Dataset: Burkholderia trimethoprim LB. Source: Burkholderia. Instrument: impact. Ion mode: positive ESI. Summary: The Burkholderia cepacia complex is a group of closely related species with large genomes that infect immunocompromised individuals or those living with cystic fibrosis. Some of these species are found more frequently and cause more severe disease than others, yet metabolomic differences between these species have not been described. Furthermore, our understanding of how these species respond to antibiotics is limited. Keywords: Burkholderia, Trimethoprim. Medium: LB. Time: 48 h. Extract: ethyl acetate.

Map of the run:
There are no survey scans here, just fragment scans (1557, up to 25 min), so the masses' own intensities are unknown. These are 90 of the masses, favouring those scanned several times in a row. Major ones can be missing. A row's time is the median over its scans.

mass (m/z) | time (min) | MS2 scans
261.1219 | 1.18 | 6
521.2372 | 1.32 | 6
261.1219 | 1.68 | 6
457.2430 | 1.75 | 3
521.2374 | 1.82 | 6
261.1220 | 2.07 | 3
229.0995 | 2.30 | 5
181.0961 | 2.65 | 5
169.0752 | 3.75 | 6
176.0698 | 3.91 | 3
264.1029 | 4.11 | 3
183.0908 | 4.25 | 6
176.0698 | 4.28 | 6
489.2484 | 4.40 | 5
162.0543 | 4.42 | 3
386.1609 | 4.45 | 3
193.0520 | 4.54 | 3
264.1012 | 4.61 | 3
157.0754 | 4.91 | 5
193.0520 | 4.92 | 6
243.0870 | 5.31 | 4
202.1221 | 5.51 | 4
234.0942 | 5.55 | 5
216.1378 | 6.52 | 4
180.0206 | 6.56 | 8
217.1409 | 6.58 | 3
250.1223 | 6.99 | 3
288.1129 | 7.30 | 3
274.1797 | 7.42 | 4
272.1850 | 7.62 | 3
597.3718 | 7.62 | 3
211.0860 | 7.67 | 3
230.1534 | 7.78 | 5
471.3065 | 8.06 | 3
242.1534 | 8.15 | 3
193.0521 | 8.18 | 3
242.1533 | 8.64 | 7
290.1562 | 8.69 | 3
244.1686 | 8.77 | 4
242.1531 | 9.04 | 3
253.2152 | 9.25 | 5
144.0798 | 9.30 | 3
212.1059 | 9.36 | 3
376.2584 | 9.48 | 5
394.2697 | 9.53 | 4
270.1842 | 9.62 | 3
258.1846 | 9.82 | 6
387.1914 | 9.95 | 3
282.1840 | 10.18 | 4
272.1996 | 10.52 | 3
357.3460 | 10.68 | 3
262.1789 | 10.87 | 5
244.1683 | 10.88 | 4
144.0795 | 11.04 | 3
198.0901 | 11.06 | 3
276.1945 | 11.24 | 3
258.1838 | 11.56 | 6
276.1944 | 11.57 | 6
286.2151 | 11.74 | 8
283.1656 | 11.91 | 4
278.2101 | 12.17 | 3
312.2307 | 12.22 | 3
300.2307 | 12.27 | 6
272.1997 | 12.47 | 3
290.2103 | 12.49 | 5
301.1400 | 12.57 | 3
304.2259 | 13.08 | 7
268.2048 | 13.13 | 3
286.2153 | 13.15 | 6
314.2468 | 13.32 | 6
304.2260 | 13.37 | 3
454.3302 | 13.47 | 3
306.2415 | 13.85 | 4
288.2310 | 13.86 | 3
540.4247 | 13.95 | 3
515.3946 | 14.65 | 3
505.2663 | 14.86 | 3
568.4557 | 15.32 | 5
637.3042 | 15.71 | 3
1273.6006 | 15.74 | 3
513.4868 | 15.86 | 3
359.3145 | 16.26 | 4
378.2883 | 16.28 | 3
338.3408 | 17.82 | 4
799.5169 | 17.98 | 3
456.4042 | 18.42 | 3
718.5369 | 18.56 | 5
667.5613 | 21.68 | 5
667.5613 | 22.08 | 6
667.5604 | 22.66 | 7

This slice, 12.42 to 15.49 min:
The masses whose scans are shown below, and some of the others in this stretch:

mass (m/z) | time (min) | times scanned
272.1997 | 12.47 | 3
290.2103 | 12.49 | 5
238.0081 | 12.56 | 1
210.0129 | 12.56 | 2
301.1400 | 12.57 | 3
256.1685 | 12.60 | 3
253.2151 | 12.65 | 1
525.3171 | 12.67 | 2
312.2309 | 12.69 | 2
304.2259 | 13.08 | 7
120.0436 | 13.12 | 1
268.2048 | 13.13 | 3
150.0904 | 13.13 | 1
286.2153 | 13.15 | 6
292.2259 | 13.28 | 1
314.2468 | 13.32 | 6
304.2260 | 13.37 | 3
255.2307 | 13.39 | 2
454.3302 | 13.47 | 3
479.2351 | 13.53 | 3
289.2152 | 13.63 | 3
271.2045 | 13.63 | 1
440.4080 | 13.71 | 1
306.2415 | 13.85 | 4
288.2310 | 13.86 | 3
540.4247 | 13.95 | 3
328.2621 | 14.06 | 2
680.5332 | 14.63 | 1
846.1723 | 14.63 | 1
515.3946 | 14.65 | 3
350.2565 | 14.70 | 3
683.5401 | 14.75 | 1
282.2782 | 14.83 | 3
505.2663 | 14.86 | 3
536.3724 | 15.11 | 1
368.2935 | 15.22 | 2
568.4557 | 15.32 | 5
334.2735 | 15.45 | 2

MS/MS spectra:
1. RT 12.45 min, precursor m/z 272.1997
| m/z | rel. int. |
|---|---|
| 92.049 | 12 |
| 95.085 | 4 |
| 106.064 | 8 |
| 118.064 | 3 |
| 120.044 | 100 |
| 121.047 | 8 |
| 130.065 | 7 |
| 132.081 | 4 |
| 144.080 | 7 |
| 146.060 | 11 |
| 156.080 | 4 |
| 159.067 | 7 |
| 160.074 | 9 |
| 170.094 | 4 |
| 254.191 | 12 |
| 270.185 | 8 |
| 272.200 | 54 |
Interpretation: The ion is C18H26NO+.
Assigned peaks: 92.049 C6H6N+ (loss of C12H20O); 106.064 C7H8N+ (loss of C11H18O); 120.044 C7H6NO+ (loss of C11H20); 130.065 C9H8N+ (loss of C9H18O); 132.081 C9H10N+ (loss of C9H16O); 144.080 C10H10N+ (loss of C8H16O); 146.060 C9H8NO+ (loss of C9H18); 160.074 C10H10NO+ (loss of C8H16); 254.191 C18H24N+ (loss of H2O); 272.200 precursor

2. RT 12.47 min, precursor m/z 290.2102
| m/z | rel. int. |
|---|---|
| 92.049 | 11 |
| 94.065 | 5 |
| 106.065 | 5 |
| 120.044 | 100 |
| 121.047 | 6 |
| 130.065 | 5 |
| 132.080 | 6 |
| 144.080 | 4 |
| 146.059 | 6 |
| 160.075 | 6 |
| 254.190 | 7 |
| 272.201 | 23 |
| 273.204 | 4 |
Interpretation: C18H28NO2+; most likely C18H27NO2 as [M+H]+. No structure assigned.
Assigned peaks: 92.049 C6H6N+ (loss of C12H22O2); 94.065 C6H8N+ (loss of C12H20O2); 106.065 C7H8N+ (loss of C11H20O2); 120.044 C7H6NO+ (loss of C11H22O); 130.065 C9H8N+ (loss of C9H20O2); 132.080 C9H10N+ (loss of C9H18O2); 146.059 C9H8NO+ (loss of C9H20O); 160.075 C10H10NO+ (loss of C8H18O); 254.190 C18H24N+ (loss of 2 H2O); 272.201 C18H26NO+ (loss of H2O)

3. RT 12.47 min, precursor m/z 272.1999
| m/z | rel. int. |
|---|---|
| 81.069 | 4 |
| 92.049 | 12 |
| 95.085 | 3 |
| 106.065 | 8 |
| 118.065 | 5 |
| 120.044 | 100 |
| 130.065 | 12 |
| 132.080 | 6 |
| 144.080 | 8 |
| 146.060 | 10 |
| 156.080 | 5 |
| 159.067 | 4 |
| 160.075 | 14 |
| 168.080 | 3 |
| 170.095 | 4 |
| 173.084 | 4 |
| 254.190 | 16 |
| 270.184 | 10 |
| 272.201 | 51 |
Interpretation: Elutes with scan 2, and together they fit one molecule, C18H27NO2, as [M+H]+ there and [M+H-H2O]+ here. The ion is then C18H26NO+.
Assigned peaks: 92.049 C6H6N+ (loss of C12H20O); 106.065 C7H8N+ (loss of C11H18O); 118.065 C8H8N+ (loss of C10H18O); 120.044 C7H6NO+ (loss of C11H20); 130.065 C9H8N+ (loss of C9H18O); 132.080 C9H10N+ (loss of C9H16O); 144.080 C10H10N+ (loss of C8H16O); 146.060 C9H8NO+ (loss of C9H18); 156.080 C11H10N+ (loss of C7H16O); 160.075 C10H10NO+ (loss of C8H16); 170.095 C12H12N+ (loss of C6H14O); 254.190 C18H24N+ (loss of H2O); 272.201 precursor

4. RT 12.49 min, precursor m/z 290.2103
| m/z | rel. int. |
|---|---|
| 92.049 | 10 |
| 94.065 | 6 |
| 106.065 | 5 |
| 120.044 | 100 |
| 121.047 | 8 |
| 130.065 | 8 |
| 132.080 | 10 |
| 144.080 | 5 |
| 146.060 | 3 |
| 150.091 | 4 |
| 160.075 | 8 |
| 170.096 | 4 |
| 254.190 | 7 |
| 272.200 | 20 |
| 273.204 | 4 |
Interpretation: C18H28NO2+; most likely C18H27NO2 as [M+H]+. No structure assigned.
Assigned peaks: 92.049 C6H6N+ (loss of C12H22O2); 94.065 C6H8N+ (loss of C12H20O2); 106.065 C7H8N+ (loss of C11H20O2); 120.044 C7H6NO+ (loss of C11H22O); 130.065 C9H8N+ (loss of C9H20O2); 132.080 C9H10N+ (loss of C9H18O2); 144.080 C10H10N+ (loss of C8H18O2); 160.075 C10H10NO+ (loss of C8H18O); 254.190 C18H24N+ (loss of 2 H2O); 272.200 C18H26NO+ (loss of H2O)

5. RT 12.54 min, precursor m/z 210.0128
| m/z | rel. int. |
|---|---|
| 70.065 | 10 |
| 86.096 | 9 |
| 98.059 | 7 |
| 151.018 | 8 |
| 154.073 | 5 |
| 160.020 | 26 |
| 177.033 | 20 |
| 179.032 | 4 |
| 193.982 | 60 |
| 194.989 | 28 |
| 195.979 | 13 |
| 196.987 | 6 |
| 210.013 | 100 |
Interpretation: The ion is C10H9ClNS+.
Assigned peaks: 151.018 C8H6ClN+•; 160.020 C9H6NS+ (loss of CH3Cl); 177.033 C10H8ClN+•; 193.982 C9H5ClNS+ (loss of CH4); 194.989 C9H6ClNS+•; 210.013 precursor

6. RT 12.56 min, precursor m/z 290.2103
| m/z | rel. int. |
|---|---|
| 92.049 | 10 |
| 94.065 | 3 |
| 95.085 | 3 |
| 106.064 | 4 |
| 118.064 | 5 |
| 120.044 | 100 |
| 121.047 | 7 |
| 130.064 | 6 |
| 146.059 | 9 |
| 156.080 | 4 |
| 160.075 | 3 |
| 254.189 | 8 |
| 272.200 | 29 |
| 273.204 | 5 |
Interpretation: C18H28NO2+; most likely C18H27NO2 as [M+H]+. No structure assigned.
Assigned peaks: 92.049 C6H6N+ (loss of C12H22O2); 118.064 C8H8N+ (loss of C10H20O2); 120.044 C7H6NO+ (loss of C11H22O); 130.064 C9H8N+ (loss of C9H20O2); 146.059 C9H8NO+ (loss of C9H20O); 254.189 C18H24N+ (loss of 2 H2O); 272.200 C18H26NO+ (loss of H2O)

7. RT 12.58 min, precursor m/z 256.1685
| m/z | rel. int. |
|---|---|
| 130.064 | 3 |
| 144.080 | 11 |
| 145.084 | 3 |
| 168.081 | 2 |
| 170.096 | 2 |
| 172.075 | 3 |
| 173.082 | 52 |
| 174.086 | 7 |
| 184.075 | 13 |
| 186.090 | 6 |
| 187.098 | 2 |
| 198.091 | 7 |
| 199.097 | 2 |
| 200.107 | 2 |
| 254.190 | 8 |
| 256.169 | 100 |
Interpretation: The ion is C17H22NO+. Class: Quinolines and derivatives.
Assigned peaks: 130.064 C9H8N+ (loss of C8H14O); 144.080 C10H10N+ (loss of C7H12O); 168.081 C12H10N+ (loss of C5H12O); 172.075 C11H10NO+ (loss of C6H12); 173.082 C11H11NO+•; 184.075 C12H10NO+ (loss of C5H12); 186.090 C12H12NO+ (loss of C5H10); 198.091 C13H12NO+ (loss of C4H10); 256.169 precursor

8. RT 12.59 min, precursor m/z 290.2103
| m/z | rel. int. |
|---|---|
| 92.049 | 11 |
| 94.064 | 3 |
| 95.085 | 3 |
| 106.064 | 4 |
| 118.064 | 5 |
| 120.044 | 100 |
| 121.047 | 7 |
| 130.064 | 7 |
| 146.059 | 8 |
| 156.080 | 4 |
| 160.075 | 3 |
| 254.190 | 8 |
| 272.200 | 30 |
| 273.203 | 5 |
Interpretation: C18H28NO2+; most likely C18H27NO2 as [M+H]+. No structure assigned.
Assigned peaks: 92.049 C6H6N+ (loss of C12H22O2); 106.064 C7H8N+ (loss of C11H20O2); 118.064 C8H8N+ (loss of C10H20O2); 120.044 C7H6NO+ (loss of C11H22O); 130.064 C9H8N+ (loss of C9H20O2); 146.059 C9H8NO+ (loss of C9H20O); 156.080 C11H10N+; 254.190 C18H24N+ (loss of 2 H2O); 272.200 C18H26NO+ (loss of H2O)

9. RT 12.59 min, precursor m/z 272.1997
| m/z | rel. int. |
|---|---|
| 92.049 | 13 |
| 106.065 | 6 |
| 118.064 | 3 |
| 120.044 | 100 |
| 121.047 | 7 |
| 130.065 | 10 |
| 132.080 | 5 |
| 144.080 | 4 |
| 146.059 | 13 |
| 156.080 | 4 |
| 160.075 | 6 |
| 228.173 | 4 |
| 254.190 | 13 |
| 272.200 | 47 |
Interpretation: Appears at about the same time as scan 2, and the two masses fit one molecule, C18H27NO2, as [M+H]+ there and [M+H-H2O]+ here. So this ion is probably C18H26NO+.
Assigned peaks: 92.049 C6H6N+ (loss of C12H20O); 106.065 C7H8N+ (loss of C11H18O); 120.044 C7H6NO+ (loss of C11H20); 130.065 C9H8N+ (loss of C9H18O); 132.080 C9H10N+ (loss of C9H16O); 144.080 C10H10N+ (loss of C8H16O); 146.059 C9H8NO+ (loss of C9H18); 160.075 C10H10NO+ (loss of C8H16); 228.173 C16H22N+ (loss of C2H4O); 254.190 C18H24N+ (loss of H2O); 272.200 precursor

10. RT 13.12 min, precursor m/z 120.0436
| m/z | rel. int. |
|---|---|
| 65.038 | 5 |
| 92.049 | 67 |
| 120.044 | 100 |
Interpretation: The ion is C7H6NO+. Possibly formed in the source.
Assigned peaks: 65.038 C5H5+ (loss of C2HNO); 92.049 C6H6N+ (loss of CO); 120.044 precursor

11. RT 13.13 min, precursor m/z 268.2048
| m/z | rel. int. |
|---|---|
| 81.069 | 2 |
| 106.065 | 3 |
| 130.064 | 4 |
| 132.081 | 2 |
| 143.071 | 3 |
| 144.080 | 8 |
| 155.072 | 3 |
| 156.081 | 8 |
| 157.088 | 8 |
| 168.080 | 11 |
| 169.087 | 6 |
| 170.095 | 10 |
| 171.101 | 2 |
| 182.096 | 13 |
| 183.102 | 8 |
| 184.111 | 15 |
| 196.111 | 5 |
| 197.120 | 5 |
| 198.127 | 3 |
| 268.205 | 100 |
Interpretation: The ion is C19H26N+.
Assigned peaks: 81.069 C6H9+ (loss of C13H17N); 106.065 C7H8N+ (loss of C12H18); 130.064 C9H8N+ (loss of C10H18); 132.081 C9H10N+ (loss of C10H16); 144.080 C10H10N+ (loss of C9H16); 155.072 C11H9N+•; 156.081 C11H10N+ (loss of C8H16); 157.088 C11H11N+•; 168.080 C12H10N+ (loss of C7H16); 170.095 C12H12N+ (loss of C7H14); 182.096 C13H12N+ (loss of C6H14); 184.111 C13H14N+ (loss of C6H12); 196.111 C14H14N+ (loss of C5H12); 197.120 C14H15N+•; 198.127 C14H16N+ (loss of C5H10); 268.205 precursor

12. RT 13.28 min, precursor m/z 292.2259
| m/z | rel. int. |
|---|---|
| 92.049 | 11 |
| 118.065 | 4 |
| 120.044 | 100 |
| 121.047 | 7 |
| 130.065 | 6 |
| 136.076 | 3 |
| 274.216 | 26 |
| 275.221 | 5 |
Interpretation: C18H30NO2+; most likely C18H29NO2 as [M+H]+. No structure assigned. Class: Organooxygen compounds.
Assigned peaks: 92.049 C6H6N+; 120.044 C7H6NO+ (loss of C11H24O); 130.065 C9H8N+; 274.216 C18H28NO+ (loss of H2O)
Chance of each structure for C18H29NO2 [M+H]+: CCCCCCCCCC(O)CC(=O)c1ccccc1N (in silico): 0.20; something else: 0.80

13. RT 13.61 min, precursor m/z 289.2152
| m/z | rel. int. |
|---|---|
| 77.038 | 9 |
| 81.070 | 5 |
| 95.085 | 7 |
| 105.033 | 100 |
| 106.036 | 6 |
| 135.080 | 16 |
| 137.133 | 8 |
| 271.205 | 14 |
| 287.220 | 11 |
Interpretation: C19H29O2+; most likely C19H28O2 as [M+H]+. No structure assigned.
Assigned peaks: 77.038 C6H5+; 81.070 C6H9+; 95.085 C7H11+ (loss of C12H18O2); 105.033 C7H5O+ (loss of C12H24O); 135.080 C9H11O+ (loss of C10H18O); 137.133 C10H17+ (loss of C9H12O2); 271.205 C19H27O+ (loss of H2O)
Chance of each structure for C19H28O2 [M+H]+: 2-methyl-1-phenyldodecane-1,3-dione, CCCCCCCCCC(=O)C(C)C(=O)c1ccccc1: 0.10; something else: 0.90

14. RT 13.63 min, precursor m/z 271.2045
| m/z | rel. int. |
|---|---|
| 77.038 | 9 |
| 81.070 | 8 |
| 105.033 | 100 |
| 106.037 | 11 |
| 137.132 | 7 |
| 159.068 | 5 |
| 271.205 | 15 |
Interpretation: Elutes with scan 13, and together they fit one molecule, C19H28O2, as [M+H]+ there and [M+H-H2O]+ here. So this ion is probably C19H27O+.
Assigned peaks: 77.038 C6H5+ (loss of C13H22O); 81.070 C6H9+ (loss of C13H18O); 105.033 C7H5O+ (loss of C12H22); 137.132 C10H17+ (loss of C9H10O); 271.205 precursor

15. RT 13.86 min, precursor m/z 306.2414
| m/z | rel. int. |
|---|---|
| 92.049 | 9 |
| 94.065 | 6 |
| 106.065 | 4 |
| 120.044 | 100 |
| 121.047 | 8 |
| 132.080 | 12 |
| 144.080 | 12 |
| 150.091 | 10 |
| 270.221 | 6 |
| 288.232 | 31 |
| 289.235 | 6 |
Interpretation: The ion is C19H32NO2+.
Assigned peaks: 92.049 C6H6N+; 94.065 C6H8N+; 106.065 C7H8N+; 120.044 C7H6NO+ (loss of C12H26O); 132.080 C9H10N+ (loss of C10H22O2); 144.080 C10H10N+; 150.091 C9H12NO+ (loss of C10H20O); 270.221 C19H28N+ (loss of 2 H2O); 288.232 C19H30NO+ (loss of H2O)

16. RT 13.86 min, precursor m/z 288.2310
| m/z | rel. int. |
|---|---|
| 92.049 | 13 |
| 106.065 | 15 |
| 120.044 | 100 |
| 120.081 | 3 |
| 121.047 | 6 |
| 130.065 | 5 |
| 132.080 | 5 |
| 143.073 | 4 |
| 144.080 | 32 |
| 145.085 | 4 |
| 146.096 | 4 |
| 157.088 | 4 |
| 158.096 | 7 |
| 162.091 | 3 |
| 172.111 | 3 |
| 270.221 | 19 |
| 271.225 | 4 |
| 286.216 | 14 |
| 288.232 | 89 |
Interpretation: The ion is C19H30NO+.
Assigned peaks: 92.049 C6H6N+ (loss of C13H24O); 106.065 C7H8N+ (loss of C12H22O); 120.044 C7H6NO+ (loss of C12H24); 130.065 C9H8N+ (loss of C10H22O); 132.080 C9H10N+ (loss of C10H20O); 144.080 C10H10N+ (loss of C9H20O); 158.096 C11H12N+ (loss of C8H18O); 270.221 C19H28N+ (loss of H2O); 288.232 precursor

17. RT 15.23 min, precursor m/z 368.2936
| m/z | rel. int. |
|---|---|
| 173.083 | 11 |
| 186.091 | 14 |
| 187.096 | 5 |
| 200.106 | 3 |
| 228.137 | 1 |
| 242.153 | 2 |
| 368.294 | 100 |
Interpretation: C25H38NO+; most likely C25H37NO as [M+H]+. No structure assigned.
Assigned peaks: 173.083 C11H11NO+•; 186.091 C12H12NO+ (loss of C13H26); 200.106 C13H14NO+ (loss of C12H24); 228.137 C15H18NO+ (loss of C10H20); 242.153 C16H20NO+ (loss of C9H18); 368.294 precursor
Chance of each structure for C25H37NO [M+H]+: CCCCCCC=CCCCCCCCc1cc(=O)c2ccccc2n1C (in silico): 0.13; something else: 0.87

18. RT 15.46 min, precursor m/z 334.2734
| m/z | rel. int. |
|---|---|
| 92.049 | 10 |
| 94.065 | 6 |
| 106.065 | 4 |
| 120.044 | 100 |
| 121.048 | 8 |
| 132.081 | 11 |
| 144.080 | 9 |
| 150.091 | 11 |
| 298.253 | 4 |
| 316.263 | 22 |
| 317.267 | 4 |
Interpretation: C21H36NO2+; most likely C21H35NO2 as [M+H]+. No structure assigned.
Assigned peaks: 92.049 C6H6N+; 94.065 C6H8N+; 106.065 C7H8N+; 120.044 C7H6NO+; 132.081 C9H10N+; 144.080 C10H10N+; 150.091 C9H12NO+ (loss of C12H24O); 298.253 C21H32N+ (loss of 2 H2O); 316.263 C21H34NO+ (loss of H2O)

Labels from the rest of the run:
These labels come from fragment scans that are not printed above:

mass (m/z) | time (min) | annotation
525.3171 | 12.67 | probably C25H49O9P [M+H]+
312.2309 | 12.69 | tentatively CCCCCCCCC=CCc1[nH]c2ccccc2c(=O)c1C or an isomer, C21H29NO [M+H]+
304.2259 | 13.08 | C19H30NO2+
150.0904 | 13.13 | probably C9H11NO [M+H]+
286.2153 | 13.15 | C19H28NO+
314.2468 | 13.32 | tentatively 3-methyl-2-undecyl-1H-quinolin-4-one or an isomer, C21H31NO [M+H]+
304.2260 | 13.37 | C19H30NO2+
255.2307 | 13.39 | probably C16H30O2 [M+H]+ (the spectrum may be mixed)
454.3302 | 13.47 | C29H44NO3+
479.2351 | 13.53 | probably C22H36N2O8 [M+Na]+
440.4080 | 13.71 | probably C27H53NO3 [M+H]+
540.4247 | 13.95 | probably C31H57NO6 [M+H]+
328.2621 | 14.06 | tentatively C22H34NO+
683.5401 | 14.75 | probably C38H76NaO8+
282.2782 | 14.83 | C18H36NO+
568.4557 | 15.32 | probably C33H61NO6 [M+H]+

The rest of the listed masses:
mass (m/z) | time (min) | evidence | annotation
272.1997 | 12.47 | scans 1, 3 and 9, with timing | probably [M+H-H2O]+ of the molecule that gives 290.2103 (C18H27NO2)
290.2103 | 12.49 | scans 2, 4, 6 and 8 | probably C18H27NO2 [M+H]+
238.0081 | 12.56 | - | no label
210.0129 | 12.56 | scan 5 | C10H9ClNS+
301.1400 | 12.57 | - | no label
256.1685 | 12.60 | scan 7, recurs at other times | C17H22NO+ (perhaps background, or a peak's tail)
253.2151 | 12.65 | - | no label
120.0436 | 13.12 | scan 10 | C7H6NO+
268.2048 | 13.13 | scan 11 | C19H26N+
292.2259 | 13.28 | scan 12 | probably C18H29NO2 [M+H]+
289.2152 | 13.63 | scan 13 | probably C19H28O2 [M+H]+
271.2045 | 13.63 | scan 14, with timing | probably [M+H-H2O]+ of the molecule that gives 289.2152 (C19H28O2)
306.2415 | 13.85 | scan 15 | C19H32NO2+
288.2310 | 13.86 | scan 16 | C19H30NO+
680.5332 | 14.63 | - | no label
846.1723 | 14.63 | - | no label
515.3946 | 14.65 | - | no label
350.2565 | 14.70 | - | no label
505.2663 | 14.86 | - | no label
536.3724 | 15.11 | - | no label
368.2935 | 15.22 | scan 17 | probably C25H37NO [M+H]+
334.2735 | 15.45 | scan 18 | probably C21H35NO2 [M+H]+

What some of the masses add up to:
- At 12.49 min, 2 masses probably come from one molecule, C18H27NO2: 290.2103 [M+H]+ and 272.1997 [M+H-H2O]+.
- At 13.63 min, 2 masses probably come from one molecule, C19H28O2: 289.2152 [M+H]+ and 271.2045 [M+H-H2O]+.